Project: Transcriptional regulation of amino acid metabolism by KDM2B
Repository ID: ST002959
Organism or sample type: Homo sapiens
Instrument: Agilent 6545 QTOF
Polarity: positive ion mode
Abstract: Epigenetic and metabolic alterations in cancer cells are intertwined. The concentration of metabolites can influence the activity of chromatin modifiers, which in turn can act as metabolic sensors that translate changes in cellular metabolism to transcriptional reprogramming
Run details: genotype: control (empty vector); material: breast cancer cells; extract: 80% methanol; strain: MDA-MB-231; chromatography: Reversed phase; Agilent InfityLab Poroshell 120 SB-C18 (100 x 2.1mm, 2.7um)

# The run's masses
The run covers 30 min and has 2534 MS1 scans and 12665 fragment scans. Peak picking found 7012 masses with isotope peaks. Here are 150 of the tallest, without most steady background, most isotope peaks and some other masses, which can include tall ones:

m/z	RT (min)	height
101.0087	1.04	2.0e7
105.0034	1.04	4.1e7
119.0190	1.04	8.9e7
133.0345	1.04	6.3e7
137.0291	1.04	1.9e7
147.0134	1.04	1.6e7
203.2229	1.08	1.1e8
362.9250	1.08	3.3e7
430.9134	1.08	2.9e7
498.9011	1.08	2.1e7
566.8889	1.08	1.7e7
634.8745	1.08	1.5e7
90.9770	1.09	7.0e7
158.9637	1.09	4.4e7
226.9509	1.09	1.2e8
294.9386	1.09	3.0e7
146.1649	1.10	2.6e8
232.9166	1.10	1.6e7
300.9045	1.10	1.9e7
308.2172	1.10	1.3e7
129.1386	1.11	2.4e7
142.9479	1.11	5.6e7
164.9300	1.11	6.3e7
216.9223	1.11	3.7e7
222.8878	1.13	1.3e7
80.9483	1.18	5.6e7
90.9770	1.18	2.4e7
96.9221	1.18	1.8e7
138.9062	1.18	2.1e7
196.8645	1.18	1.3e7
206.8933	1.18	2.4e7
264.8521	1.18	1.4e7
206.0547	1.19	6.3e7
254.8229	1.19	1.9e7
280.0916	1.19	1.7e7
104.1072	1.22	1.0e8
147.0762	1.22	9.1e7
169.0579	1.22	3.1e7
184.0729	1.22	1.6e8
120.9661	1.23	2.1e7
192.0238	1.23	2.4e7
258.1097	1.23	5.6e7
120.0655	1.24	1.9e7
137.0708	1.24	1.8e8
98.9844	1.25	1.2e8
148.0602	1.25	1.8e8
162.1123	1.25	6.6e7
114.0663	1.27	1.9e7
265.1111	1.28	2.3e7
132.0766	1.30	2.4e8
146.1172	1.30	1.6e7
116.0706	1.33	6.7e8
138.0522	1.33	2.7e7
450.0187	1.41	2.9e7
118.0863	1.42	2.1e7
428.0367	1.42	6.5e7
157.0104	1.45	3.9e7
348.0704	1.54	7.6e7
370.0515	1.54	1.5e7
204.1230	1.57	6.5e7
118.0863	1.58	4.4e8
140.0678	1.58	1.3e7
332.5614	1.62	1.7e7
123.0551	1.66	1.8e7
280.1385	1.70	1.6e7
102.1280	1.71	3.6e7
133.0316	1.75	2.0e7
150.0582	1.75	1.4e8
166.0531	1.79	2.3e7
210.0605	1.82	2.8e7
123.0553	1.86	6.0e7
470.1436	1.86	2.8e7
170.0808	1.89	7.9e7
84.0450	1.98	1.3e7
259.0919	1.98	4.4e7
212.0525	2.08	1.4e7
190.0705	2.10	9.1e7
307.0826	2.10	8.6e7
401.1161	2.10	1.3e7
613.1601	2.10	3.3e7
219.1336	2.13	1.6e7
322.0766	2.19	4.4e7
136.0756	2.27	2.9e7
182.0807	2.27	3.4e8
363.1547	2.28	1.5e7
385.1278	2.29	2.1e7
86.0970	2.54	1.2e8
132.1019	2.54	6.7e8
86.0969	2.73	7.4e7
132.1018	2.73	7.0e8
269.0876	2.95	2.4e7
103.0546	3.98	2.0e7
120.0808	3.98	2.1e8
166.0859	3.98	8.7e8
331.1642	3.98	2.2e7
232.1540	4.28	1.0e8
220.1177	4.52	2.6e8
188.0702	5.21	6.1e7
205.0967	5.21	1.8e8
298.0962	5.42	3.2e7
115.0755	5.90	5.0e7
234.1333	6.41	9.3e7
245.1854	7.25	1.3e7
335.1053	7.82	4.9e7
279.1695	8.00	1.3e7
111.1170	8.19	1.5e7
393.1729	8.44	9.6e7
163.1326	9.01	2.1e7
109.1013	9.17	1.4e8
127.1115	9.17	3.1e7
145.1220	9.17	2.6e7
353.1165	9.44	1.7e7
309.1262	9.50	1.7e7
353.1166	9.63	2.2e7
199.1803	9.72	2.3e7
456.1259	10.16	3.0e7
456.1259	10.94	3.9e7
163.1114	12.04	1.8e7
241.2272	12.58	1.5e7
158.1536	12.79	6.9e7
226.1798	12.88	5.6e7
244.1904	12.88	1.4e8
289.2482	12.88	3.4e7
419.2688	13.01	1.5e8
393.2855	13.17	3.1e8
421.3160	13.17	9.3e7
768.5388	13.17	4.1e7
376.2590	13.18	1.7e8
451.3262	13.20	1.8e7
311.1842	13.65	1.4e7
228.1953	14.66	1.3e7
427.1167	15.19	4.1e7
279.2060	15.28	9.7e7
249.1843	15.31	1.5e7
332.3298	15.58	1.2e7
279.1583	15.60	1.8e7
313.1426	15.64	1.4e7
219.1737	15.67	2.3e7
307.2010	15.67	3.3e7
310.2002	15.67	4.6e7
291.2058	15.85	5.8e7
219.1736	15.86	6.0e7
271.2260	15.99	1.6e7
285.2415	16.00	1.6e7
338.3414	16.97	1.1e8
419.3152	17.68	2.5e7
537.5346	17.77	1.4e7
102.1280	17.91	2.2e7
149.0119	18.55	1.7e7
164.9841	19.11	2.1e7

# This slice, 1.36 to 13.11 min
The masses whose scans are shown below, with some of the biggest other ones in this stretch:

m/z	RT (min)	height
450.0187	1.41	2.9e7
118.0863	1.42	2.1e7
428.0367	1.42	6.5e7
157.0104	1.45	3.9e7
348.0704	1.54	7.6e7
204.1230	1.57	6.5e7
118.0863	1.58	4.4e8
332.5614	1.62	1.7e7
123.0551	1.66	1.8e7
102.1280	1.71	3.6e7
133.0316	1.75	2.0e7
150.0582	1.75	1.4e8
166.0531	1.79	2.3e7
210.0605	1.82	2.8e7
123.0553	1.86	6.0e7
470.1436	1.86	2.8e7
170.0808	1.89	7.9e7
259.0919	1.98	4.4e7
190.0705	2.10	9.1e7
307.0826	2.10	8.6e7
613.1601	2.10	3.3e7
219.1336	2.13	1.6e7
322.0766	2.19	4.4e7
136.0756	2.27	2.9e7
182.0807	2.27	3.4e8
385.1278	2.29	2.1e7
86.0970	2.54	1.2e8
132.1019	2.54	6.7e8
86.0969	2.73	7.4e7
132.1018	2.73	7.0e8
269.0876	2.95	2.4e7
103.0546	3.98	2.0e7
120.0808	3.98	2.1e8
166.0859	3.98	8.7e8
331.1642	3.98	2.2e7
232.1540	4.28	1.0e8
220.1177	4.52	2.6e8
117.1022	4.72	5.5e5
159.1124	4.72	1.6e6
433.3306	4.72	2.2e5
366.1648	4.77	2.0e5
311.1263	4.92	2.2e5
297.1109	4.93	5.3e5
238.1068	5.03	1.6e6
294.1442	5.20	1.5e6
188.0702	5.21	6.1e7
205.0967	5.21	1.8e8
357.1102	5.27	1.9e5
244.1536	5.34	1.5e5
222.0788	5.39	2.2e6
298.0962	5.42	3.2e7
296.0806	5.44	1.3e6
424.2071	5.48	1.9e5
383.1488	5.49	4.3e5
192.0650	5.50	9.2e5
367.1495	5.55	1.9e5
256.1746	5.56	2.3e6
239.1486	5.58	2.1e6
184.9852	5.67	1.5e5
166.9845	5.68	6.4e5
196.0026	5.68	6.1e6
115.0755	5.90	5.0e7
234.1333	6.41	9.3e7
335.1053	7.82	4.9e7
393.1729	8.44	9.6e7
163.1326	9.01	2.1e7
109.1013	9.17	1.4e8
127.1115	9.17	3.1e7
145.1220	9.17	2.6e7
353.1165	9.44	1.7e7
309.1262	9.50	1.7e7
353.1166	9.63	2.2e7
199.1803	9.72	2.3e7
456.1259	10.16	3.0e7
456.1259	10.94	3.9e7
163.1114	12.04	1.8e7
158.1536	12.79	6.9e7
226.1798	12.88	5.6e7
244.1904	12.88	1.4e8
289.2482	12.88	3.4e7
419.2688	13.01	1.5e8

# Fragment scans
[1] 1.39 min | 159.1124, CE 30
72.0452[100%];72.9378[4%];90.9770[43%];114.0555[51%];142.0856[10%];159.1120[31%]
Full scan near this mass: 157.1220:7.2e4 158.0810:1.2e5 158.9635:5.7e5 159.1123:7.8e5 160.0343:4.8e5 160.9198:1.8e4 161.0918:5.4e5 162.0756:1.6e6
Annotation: Tentatively N,N-dimethylmorpholine-4-carboxamide, CN(C)C(=O)N1CCOCC1 (C7H14N2O2, [M+H]+). (p = 0.51).
Peak assignments: 159.1120 precursor; 114.0555 C5H8NO2+ (loss of C2H7N); 72.0452 C3H6NO+ (loss of C4H9NO)
Possible structures for C7H14N2O2 [M+H]+ (probability): N,N-dimethylmorpholine-4-carboxamide, CN(C)C(=O)N1CCOCC1 (0.51); something else (0.49)

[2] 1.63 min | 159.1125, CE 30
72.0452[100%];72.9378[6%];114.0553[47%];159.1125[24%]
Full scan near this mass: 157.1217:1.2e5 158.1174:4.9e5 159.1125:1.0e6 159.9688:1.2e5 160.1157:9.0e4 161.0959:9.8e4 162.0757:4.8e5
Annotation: [M+H]+ of C7H14N2O2; a weak lead is N,N-dimethylmorpholine-4-carboxamide, CN(C)C(=O)N1CCOCC1 or something close to it. (p = 0.51).
Peak assignments: 159.1125 precursor; 114.0553 C5H8NO2+ (loss of C2H7N); 72.0452 C3H6NO+ (loss of C4H9NO)
Possible structures for C7H14N2O2 [M+H]+ (probability): N,N-dimethylmorpholine-4-carboxamide, CN(C)C(=O)N1CCOCC1 (0.40); something else (0.60)

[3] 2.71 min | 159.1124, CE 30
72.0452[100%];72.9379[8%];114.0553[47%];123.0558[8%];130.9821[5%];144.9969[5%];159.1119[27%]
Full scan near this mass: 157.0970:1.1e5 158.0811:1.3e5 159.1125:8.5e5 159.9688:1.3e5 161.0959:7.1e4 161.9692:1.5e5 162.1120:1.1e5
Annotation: The ion is C7H15N2O2+. Possibly formed in the source. (p = 0.99).
Peak assignments: 159.1119 precursor; 114.0553 C5H8NO2+ (loss of C2H7N); 72.0452 C3H6NO+ (loss of C4H9NO)

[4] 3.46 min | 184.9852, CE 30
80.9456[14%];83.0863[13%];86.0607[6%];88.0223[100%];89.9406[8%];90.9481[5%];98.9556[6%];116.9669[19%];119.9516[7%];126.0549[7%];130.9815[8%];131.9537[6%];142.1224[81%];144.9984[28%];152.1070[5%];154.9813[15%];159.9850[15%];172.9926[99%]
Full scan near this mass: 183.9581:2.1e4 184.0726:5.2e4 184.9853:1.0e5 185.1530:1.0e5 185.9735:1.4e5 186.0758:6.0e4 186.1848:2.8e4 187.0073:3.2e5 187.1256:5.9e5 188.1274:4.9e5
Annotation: No confident match or formula.

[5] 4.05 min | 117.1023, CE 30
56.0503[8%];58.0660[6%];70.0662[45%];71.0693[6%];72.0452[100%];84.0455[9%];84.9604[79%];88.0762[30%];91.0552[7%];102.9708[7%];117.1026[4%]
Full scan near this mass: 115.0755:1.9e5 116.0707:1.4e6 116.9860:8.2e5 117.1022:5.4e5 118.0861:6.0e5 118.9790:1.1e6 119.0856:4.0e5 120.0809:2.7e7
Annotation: Ion C5H13N2O+, likely [M+H]+ of C5H12N2O; structure open. (p = 0.90) The spectrum may be mixed.
Peak assignments: 117.1026 precursor; 88.0762 C4H10NO+ (loss of CH3N); 72.0452 C3H6NO+ (loss of C2H7N); 70.0662 C4H8N+ (loss of CH5NO); 58.0660 C3H8N+ (loss of C2H5NO); 56.0503 C3H6N+ (loss of C2H7NO)
Possible structures for C5H12N2O [M+H]+ (probability): Tetramethylurea, CN(C)C(=O)N(C)C (0.39); something else (0.61)

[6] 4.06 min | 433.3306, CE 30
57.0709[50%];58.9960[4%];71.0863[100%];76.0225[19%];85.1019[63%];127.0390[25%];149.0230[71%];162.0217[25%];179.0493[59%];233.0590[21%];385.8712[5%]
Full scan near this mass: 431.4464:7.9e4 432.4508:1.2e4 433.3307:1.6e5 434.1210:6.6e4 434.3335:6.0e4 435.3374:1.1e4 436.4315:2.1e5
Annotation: Ion C27H45O4+, likely [M+H]+ of C27H44O4; structure open. This scan alone may not settle the call. (p = 0.85).
Peak assignments: 149.0230 C8H5O3+; 127.0390 C6H7O3+; 85.1019 C6H13+; 71.0863 C5H11+; 57.0709 C4H9+
Possible structures for C27H44O4 [M+H]+ (probability): CC(C)CCCCCCCOC(=O)c1ccccc1C(=O)OCCCCCCC(C)C (0.12); 2-O-decyl 1-O-nonyl benzene-1,2-dicarboxylate, CCCCCCCCCCOC(=O)c1ccccc1C(=O)OCCCCCCCCC (0.08); something else (0.80)

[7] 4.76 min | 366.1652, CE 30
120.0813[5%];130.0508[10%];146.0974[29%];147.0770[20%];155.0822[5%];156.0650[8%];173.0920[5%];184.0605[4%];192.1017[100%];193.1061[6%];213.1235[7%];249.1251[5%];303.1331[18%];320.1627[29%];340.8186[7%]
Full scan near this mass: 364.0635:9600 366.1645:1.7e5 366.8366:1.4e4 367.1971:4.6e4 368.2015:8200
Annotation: The ion is C17H24N3O6+. (p = 1.00). Likely class: Carboxylic acids and derivatives.
Peak assignments: 249.1251 C13H17N2O3+ (loss of C4H7NO3); 213.1235 C10H17N2O3+ (loss of C7H7NO3); 192.1017 C11H14NO2+ (loss of C6H10N2O4); 184.0605 C8H10NO4+ (loss of C9H14N2O2); 173.0920 C7H13N2O3+ (loss of C10H11NO3); 155.0822 C7H11N2O2+; 147.0770 C5H11N2O3+; 146.0974 C10H12N+; 130.0508 C5H8NO3+; 120.0813 C8H10N+

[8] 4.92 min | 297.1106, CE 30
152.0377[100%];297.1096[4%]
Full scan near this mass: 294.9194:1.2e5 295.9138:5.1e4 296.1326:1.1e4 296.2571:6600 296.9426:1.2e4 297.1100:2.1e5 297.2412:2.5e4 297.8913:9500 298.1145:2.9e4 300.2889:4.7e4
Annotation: Ion C10H21N2O6S+, likely [M+H]+ of C10H20N2O6S; structure open. (p = 0.99). Likely class: Carboxylic acids and derivatives.
Peak assignments: 297.1096 precursor; 152.0377 C4H10NO3S+ (loss of C6H11NO3)
Possible structures for C10H20N2O6S [M+H]+ (probability): CC(NCCS(=O)(=O)O)C(=O)NC(C(=O)O)C(C)C (in silico) (0.05); CC(C)C(NC(=O)CN(C)CCS(=O)(=O)O)C(=O)O (in silico) (0.05); something else (0.90)

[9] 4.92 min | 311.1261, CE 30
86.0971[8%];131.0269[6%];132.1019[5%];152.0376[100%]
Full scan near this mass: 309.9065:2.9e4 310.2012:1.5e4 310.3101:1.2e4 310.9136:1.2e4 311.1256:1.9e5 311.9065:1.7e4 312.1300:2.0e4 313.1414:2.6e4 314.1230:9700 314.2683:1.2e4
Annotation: Ion C11H23N2O6S+, likely [M+H]+ of C11H22N2O6S; structure open. (p = 0.98).
Peak assignments: 152.0376 C4H10NO3S+ (loss of C7H13NO3); 132.1019 C6H14NO2+ (loss of C5H9NO4S); 131.0269 C4H7N2OS+ (loss of C7H16O5); 86.0971 C5H12N+

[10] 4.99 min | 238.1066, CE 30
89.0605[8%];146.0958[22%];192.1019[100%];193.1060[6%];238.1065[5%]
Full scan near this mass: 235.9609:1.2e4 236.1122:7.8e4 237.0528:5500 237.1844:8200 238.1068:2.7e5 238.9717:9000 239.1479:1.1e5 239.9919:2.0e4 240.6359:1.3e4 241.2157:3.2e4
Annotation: Ion C12H16NO4+, likely [M+H]+ of C12H15NO4; structure open. (p = 0.97). Likely class: Carboxylic acids and derivatives.
Peak assignments: 238.1065 precursor; 192.1019 C11H14NO2+ (loss of CH2O2); 89.0605 C4H9O2+ (loss of C8H7NO2)

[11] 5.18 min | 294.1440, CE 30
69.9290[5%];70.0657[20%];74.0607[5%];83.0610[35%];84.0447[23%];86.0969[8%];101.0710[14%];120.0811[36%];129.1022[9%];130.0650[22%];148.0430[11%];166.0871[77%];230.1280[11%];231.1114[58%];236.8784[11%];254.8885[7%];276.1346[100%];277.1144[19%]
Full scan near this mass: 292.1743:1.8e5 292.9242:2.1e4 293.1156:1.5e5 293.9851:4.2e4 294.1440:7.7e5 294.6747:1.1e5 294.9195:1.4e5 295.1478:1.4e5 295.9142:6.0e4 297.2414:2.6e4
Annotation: Ion C14H20N3O4+, likely [M+H]+ of C14H19N3O4; structure open. (p = 0.98). Likely class: Carboxylic acids and derivatives.
Peak assignments: 276.1346 C14H18N3O3+ (loss of H2O); 166.0871 C9H12NO2+ (loss of C5H8N2O2); 130.0650 C9H8N+ (loss of C5H12N2O4); 129.1022 C6H13N2O+ (loss of C8H7NO3); 120.0811 C8H10N+ (loss of C6H10N2O4); 101.0710 C4H9N2O+ (loss of C10H11NO3); 86.0969 C5H12N+; 84.0447 C4H6NO+; 83.0610 C4H7N2+; 74.0607 C3H8NO+; 70.0657 C4H8N+
Possible structures for C14H19N3O4 [M+H]+ (probability): Gln-Phe, NC(=O)CCC(N)C(=O)NC(Cc1ccccc1)C(=O)O (0.49); something else (0.51)

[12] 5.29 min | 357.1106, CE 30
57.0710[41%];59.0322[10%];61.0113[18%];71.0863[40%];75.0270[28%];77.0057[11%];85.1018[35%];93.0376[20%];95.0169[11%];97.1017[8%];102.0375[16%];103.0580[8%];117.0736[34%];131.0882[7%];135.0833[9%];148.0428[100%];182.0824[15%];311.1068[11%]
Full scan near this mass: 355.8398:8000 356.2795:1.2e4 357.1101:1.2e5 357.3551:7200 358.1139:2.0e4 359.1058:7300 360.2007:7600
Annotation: Ion C15H21N2O6S+, likely [M+H]+ of C15H20N2O6S; structure open. (p = 0.95).
Peak assignments: 311.1068 C14H19N2O4S+ (loss of CH2O2); 182.0824 C9H12NO3+ (loss of C6H9NO3S); 148.0428 C5H10NO2S+; 135.0833 C6H15OS+; 117.0736 C6H13S+; 103.0580 C5H11S+; 102.0375 C4H8NS+; 97.1017 C7H13+; 95.0169 C2H7O2S+; 93.0376 C3H9OS+; 85.1018 C6H13+; 77.0057 C2H5OS+; 75.0270 C3H7S+; 71.0863 C5H11+; 61.0113 C2H5S+; 57.0710 C4H9+

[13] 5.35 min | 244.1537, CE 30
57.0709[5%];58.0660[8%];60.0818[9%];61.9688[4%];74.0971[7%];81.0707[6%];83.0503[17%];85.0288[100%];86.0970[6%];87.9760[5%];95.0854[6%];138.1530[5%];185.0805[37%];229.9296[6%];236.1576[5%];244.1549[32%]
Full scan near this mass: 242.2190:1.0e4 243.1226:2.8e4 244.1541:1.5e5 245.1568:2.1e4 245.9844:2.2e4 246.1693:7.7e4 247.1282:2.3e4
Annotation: Fragments are those of a acylcarnitine. Mass fits CAR 5:1, C12H21NO4, as [M+H]+.
Peak assignments: 244.1549 precursor; 95.0854 C7H11+ (loss of C5H11NO4); 86.0970 C5H12N+ (loss of C7H10O4); 85.0288 C4H5O2+ (loss of C8H17NO2); 83.0503 C5H7O+ (loss of C7H15NO3); 81.0707 C6H9+ (loss of C6H13NO4); 74.0971 C4H12N+ (loss of C8H10O4); 60.0818 C3H10N+ (loss of C9H12O4); 58.0660 C3H8N+ (loss of C9H14O4); 57.0709 C4H9+ (loss of C8H13NO4)

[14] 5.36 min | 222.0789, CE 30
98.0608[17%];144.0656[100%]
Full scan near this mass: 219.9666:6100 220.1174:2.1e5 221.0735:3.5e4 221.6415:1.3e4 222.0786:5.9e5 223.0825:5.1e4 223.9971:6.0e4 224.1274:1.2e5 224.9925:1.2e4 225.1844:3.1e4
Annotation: The ion is C8H16NO4S+. (p = 0.97). Likely class: Carboxylic acids and derivatives.
Peak assignments: 144.0656 C6H10NO3+ (loss of C2H6OS); 98.0608 C5H8NO+ (loss of C3H8O3S)

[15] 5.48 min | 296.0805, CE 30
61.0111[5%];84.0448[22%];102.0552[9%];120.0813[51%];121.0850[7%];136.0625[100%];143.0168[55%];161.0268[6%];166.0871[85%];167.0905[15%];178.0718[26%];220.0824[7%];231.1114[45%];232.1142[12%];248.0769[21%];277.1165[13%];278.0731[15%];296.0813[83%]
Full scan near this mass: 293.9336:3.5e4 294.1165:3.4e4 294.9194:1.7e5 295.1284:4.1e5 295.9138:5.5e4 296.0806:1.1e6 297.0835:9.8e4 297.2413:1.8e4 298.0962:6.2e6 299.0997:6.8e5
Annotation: The ion is C11H14N5O3S+. This ion alone may not settle the call. (p = 0.94).
Peak assignments: 296.0813 precursor; 231.1114 C11H13N5O+•; 166.0871 C9H12NO2+ (loss of C2H2N4OS); 161.0268 C6H9O3S+ (loss of C5H5N5); 143.0168 C6H7O2S+ (loss of C5H7N5O); 136.0625 C5H6N5+ (loss of C6H8O3S); 120.0813 C8H10N+ (loss of C3H4N4O3S); 102.0552 C4H8NO2+ (loss of C7H6N4OS); 84.0448 C4H6NO+; 61.0111 C2H5S+

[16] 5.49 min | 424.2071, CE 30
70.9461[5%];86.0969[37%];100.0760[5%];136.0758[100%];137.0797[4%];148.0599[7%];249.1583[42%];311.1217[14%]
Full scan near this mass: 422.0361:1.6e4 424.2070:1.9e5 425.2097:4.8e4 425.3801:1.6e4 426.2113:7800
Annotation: Ion C20H30N3O7+, likely [M+H]+ of C20H29N3O7; structure open. (p = 0.97).
Peak assignments: 136.0758 C8H10NO+; 100.0760 C5H10NO+; 86.0969 C5H12N+
Possible structures for C20H29N3O7 [M+H]+ (probability): Tyr-Leu-Glu, CC(C)CC(NC(=O)C(N)Cc1ccc(O)cc1)C(=O)NC(CCC(=O)O)C(=O)O (0.49); Tyr-Ile-Glu, CCC(C)C(NC(=O)C(N)Cc1ccc(O)cc1)C(=O)NC(CCC(=O)O)C(=O)O (0.05); something else (0.46)

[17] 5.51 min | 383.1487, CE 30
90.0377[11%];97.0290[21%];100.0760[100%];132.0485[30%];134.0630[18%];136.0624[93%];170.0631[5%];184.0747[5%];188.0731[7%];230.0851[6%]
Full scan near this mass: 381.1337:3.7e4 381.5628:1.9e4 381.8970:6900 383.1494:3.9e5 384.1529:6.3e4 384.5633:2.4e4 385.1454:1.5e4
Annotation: Ion C15H23N6O4S+, likely [M+H]+ of C15H22N6O4S; structure open. (p = 1.00). Likely class: 5'-deoxyribonucleosides.
Peak assignments: 230.0851 C10H16NO3S+ (loss of C5H7N5O); 136.0624 C5H6N5+; 134.0630 C5H12NOS+; 132.0485 C5H10NOS+; 100.0760 C5H10NO+; 97.0290 C5H5O2+; 90.0377 C3H8NS+
Possible structures for C15H22N6O4S [M+H]+ (probability): CC(=O)NCCCSCC1OC(n2cnc3c(N)ncnc32)C(O)C1O (in silico) (0.22); something else (0.78)

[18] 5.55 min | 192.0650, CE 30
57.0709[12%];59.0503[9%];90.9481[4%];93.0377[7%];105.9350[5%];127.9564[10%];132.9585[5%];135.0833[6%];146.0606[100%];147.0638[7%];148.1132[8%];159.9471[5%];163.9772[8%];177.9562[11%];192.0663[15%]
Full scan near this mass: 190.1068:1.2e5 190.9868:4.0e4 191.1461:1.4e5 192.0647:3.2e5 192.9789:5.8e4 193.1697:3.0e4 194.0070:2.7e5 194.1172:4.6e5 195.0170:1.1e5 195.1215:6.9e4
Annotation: Ion C10H10NO3+, likely [M+H]+ of C10H9NO3; structure open. (p = 0.94).
Peak assignments: 192.0663 precursor; 146.0606 C9H8NO+ (loss of CH2O2)
Possible structures for C10H9NO3 [M+H]+ (probability): 5-hydroxyindole-3-acetic acid, O=C(O)Cc1c[nH]c2ccc(O)cc12 (0.17); something else (0.83)

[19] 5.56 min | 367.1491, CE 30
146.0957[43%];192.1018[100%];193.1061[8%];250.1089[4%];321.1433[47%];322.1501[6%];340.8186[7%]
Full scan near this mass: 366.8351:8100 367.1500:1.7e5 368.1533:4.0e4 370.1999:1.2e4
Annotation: Ion C17H23N2O7+, likely [M+H]+ of C17H22N2O7; structure open. (p = 1.00). Likely class: Carboxylic acids and derivatives.
Peak assignments: 250.1089 C13H16NO4+ (loss of C4H7NO3); 192.1018 C11H14NO2+ (loss of C6H9NO5)
Possible structures for C17H22N2O7 [M+H]+ (probability): CC(NC(Cc1ccccc1)C(=O)O)C(=O)NC(CCC(=O)O)C(=O)O (in silico) (0.17); something else (0.83)

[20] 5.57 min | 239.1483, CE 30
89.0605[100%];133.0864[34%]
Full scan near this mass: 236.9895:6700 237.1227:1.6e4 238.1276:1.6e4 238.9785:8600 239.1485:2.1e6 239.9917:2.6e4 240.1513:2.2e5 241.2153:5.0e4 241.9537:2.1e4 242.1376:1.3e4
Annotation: The ion is C10H23O6+. (p = 1.00). Likely class: Organooxygen compounds.
Peak assignments: 133.0864 C6H13O3+ (loss of C4H10O3); 89.0605 C4H9O2+ (loss of C6H14O4)

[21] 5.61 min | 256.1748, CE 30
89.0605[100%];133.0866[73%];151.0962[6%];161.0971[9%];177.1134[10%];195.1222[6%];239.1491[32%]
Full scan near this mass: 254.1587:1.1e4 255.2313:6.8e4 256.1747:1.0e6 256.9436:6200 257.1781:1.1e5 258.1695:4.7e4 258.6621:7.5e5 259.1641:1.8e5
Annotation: [M+NH4]+ of C10H22O6: pentaethylene glycol, OCCOCCOCCOCCOCCO. (p = 0.90). Likely class: Organooxygen compounds.
Peak assignments: 239.1491 C10H23O6+ (loss of NH3); 177.1134 C8H17O4+ from *CCOCCOCCOCCO; 151.0962 C6H15O4+ from *OCCOCCOCCO; 133.0866 C6H13O3+ from *CCOCCOCCO; 89.0605 C4H9O2+ from *CCOCCO
Possible structures for C10H22O6 [M+NH4]+ (probability): pentaethylene glycol, OCCOCCOCCOCCOCCO (0.90); something else (0.10)

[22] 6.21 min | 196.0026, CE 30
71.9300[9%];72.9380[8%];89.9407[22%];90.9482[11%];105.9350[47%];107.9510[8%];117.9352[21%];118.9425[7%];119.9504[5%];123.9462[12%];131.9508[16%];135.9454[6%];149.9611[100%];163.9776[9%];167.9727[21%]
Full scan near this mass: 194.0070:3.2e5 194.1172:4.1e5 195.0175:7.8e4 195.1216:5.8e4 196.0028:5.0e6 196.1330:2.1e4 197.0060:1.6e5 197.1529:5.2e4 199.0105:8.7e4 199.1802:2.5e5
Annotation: Reads as inorganic or metal-containing ion. (p = 0.80)

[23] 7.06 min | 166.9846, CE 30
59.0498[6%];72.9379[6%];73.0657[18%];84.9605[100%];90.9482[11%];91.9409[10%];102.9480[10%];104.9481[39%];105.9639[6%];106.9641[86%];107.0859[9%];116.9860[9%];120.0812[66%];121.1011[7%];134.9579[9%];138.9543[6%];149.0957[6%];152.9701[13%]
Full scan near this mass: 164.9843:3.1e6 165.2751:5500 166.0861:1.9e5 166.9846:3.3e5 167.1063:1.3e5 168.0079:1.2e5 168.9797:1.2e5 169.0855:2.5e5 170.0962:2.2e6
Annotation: Reads as inorganic or metal-containing ion. (p = 0.80)

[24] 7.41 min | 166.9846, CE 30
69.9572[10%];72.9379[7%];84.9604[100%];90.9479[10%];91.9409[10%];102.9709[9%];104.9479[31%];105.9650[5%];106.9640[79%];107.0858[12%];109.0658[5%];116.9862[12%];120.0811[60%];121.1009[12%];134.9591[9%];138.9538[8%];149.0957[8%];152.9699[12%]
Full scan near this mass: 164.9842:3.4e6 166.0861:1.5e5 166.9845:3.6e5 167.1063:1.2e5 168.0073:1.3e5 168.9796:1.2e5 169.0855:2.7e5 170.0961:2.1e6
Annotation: Reads as inorganic or metal-containing ion. (p = 0.80)

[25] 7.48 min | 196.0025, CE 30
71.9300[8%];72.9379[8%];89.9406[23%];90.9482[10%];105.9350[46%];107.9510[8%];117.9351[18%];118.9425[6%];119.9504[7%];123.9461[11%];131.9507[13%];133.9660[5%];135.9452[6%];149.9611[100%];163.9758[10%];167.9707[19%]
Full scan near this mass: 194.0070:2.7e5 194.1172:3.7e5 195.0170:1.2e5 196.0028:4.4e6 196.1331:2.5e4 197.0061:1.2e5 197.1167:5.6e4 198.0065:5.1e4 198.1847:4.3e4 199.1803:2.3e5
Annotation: Reads as inorganic or metal-containing ion. (p = 0.80)

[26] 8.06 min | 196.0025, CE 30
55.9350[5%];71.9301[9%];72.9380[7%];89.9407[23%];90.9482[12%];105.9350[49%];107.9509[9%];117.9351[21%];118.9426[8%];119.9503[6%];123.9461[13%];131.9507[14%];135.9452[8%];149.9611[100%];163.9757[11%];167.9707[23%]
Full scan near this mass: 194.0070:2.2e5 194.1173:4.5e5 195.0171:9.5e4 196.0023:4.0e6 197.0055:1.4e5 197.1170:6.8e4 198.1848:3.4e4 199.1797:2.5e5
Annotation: Reads as inorganic or metal-containing ion. (p = 0.80)

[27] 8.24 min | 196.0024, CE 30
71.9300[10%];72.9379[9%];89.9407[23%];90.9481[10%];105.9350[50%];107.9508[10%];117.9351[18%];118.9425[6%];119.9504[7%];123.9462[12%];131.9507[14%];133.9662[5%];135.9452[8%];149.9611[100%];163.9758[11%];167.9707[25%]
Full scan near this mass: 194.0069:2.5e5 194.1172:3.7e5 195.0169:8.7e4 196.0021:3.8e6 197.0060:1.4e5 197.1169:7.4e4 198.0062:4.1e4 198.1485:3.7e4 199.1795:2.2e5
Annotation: Reads as inorganic or metal-containing ion. (p = 0.80)

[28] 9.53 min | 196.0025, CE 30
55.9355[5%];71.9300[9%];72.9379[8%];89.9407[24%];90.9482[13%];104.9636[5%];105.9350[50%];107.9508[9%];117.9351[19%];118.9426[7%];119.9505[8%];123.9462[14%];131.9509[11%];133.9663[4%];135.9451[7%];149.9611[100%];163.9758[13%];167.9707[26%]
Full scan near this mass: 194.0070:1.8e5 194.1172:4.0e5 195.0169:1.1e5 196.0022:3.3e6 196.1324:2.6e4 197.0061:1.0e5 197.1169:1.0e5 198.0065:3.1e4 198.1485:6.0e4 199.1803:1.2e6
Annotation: Reads as inorganic or metal-containing ion. (p = 0.80)

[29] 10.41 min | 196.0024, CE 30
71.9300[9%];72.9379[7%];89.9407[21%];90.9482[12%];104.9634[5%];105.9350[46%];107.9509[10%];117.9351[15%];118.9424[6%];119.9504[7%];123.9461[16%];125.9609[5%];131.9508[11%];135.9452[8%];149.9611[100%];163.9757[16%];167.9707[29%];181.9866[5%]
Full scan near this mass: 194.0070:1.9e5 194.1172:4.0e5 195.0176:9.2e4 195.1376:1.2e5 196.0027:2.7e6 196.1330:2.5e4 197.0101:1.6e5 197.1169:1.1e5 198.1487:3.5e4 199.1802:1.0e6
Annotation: Reads as inorganic or metal-containing ion. (p = 0.80)

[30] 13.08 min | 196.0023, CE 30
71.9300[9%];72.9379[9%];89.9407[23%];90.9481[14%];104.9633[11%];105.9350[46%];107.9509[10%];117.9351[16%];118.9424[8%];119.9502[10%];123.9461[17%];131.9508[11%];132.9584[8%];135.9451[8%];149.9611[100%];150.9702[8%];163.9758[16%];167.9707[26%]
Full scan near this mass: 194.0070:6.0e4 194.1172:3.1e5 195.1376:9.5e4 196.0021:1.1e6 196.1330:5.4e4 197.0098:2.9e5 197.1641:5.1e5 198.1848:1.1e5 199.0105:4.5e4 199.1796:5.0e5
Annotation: Reads as inorganic or metal-containing ion. (p = 0.80)

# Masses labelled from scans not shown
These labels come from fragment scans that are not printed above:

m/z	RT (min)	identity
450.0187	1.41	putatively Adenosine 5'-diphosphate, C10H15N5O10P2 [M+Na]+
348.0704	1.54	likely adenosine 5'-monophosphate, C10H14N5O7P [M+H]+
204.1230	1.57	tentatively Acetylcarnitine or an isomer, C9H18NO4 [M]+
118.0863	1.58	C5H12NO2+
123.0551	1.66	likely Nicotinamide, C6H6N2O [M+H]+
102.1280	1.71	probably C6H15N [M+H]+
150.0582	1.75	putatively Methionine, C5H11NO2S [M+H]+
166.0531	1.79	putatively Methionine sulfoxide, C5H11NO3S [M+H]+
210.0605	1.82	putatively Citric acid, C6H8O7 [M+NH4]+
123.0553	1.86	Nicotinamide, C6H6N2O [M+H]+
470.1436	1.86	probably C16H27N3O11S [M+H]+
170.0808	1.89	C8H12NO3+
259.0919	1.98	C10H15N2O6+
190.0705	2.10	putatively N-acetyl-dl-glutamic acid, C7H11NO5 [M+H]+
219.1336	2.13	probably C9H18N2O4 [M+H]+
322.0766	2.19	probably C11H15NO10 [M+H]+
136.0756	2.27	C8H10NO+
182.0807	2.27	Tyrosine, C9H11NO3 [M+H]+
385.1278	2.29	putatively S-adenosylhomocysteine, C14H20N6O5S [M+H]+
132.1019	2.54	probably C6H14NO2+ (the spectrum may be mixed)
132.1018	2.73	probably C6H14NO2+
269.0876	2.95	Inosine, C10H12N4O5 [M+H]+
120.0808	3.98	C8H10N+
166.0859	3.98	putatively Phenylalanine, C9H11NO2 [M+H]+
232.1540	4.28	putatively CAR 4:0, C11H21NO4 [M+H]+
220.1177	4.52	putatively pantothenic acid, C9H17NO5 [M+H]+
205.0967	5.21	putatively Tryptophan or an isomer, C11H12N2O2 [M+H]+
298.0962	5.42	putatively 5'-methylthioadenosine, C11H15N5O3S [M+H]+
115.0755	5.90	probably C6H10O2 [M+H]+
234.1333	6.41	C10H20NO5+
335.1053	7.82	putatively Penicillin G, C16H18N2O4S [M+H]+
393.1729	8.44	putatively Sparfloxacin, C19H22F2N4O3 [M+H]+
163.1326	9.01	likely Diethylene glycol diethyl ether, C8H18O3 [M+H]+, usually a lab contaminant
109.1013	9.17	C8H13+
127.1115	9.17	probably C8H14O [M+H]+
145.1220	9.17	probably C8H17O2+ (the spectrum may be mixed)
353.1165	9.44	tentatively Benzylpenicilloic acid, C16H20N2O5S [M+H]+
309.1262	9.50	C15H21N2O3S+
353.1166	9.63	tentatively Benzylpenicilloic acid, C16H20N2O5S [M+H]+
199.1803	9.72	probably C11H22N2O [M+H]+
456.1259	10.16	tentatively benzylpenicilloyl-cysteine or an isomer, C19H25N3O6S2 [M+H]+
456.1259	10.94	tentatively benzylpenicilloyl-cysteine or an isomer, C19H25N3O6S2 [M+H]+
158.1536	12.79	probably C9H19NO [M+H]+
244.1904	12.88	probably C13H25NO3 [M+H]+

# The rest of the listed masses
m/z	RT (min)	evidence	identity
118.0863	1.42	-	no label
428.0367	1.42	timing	probably [M+H]+ of the molecule that gives 450.0187 (putatively Adenosine 5'-diphosphate)
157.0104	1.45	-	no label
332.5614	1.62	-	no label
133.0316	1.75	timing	probably [M+H-NH3]+ of the molecule that gives 150.0582 (putatively Methionine)
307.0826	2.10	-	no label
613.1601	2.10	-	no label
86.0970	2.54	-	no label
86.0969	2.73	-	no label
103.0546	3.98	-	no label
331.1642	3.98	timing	probably [2M+H]+ of the molecule that gives 166.0859 (putatively Phenylalanine)
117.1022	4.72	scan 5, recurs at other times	probably C5H12N2O [M+H]+ (the spectrum may be mixed) (perhaps background, or a peak's tail)
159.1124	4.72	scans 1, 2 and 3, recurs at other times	tentatively N,N-dimethylmorpholine-4-carboxamide, C7H14N2O2 [M+H]+ (perhaps background, or a peak's tail)
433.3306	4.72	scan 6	probably C27H44O4 [M+H]+
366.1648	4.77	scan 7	C17H24N3O6+
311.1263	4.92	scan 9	probably C11H22N2O6S [M+H]+
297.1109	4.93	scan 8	probably C10H20N2O6S [M+H]+
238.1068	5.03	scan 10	probably C12H15NO4 [M+H]+
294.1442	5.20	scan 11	probably C14H19N3O4 [M+H]+
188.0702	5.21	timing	probably [M+H-NH3]+ of the molecule that gives 205.0967 (putatively Tryptophan or an isomer)
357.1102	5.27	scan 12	probably C15H20N2O6S [M+H]+
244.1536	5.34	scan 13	CAR 5:1, C12H21NO4 [M+H]+
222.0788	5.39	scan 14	C8H16NO4S+
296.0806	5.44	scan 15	probably C11H14N5O3S+
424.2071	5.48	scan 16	probably C20H29N3O7 [M+H]+
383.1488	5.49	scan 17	probably C15H22N6O4S [M+H]+
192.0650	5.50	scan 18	probably C10H9NO3 [M+H]+
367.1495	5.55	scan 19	probably C17H22N2O7 [M+H]+
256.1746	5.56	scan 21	pentaethylene glycol, C10H22O6 [M+NH4]+, usually a lab contaminant
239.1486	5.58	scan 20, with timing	probably [M+H]+ of the molecule that gives 256.1746 (pentaethylene glycol), usually a lab contaminant
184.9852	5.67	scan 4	no label
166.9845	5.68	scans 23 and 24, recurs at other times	probably an inorganic or metal-containing ion (perhaps background, or a peak's tail)
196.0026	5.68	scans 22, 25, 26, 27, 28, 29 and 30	probably an inorganic or metal-containing ion
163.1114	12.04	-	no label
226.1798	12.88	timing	probably [M+H-H2O]+ of the molecule that gives 244.1904 (C13H25NO3)
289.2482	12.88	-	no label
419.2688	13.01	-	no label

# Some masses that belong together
- At 1.41 min, 2 masses probably come from one molecule, putatively Adenosine 5'-diphosphate (C10H15N5O10P2): 450.0187 [M+Na]+ and 428.0367 [M+H]+.
- At 1.75 min, 2 masses probably come from one molecule, putatively Methionine (C5H11NO2S): 150.0582 [M+H]+ and 133.0316 [M+H-NH3]+.
- At 3.98 min, 2 masses probably come from one molecule, putatively Phenylalanine (C9H11NO2): 166.0859 [M+H]+ and 331.1642 [2M+H]+.
- At 5.21 min, 2 masses probably come from one molecule, putatively Tryptophan or an isomer (C11H12N2O2): 205.0967 [M+H]+ and 188.0702 [M+H-NH3]+.
- At 5.56 min, 2 masses probably come from one molecule, pentaethylene glycol (C10H22O6), usually a lab contaminant: 256.1746 [M+NH4]+ and 239.1486 [M+H]+.
- At 12.88 min, 2 masses probably come from one molecule, C13H25NO3: 244.1904 [M+H]+ and 226.1798 [M+H-H2O]+.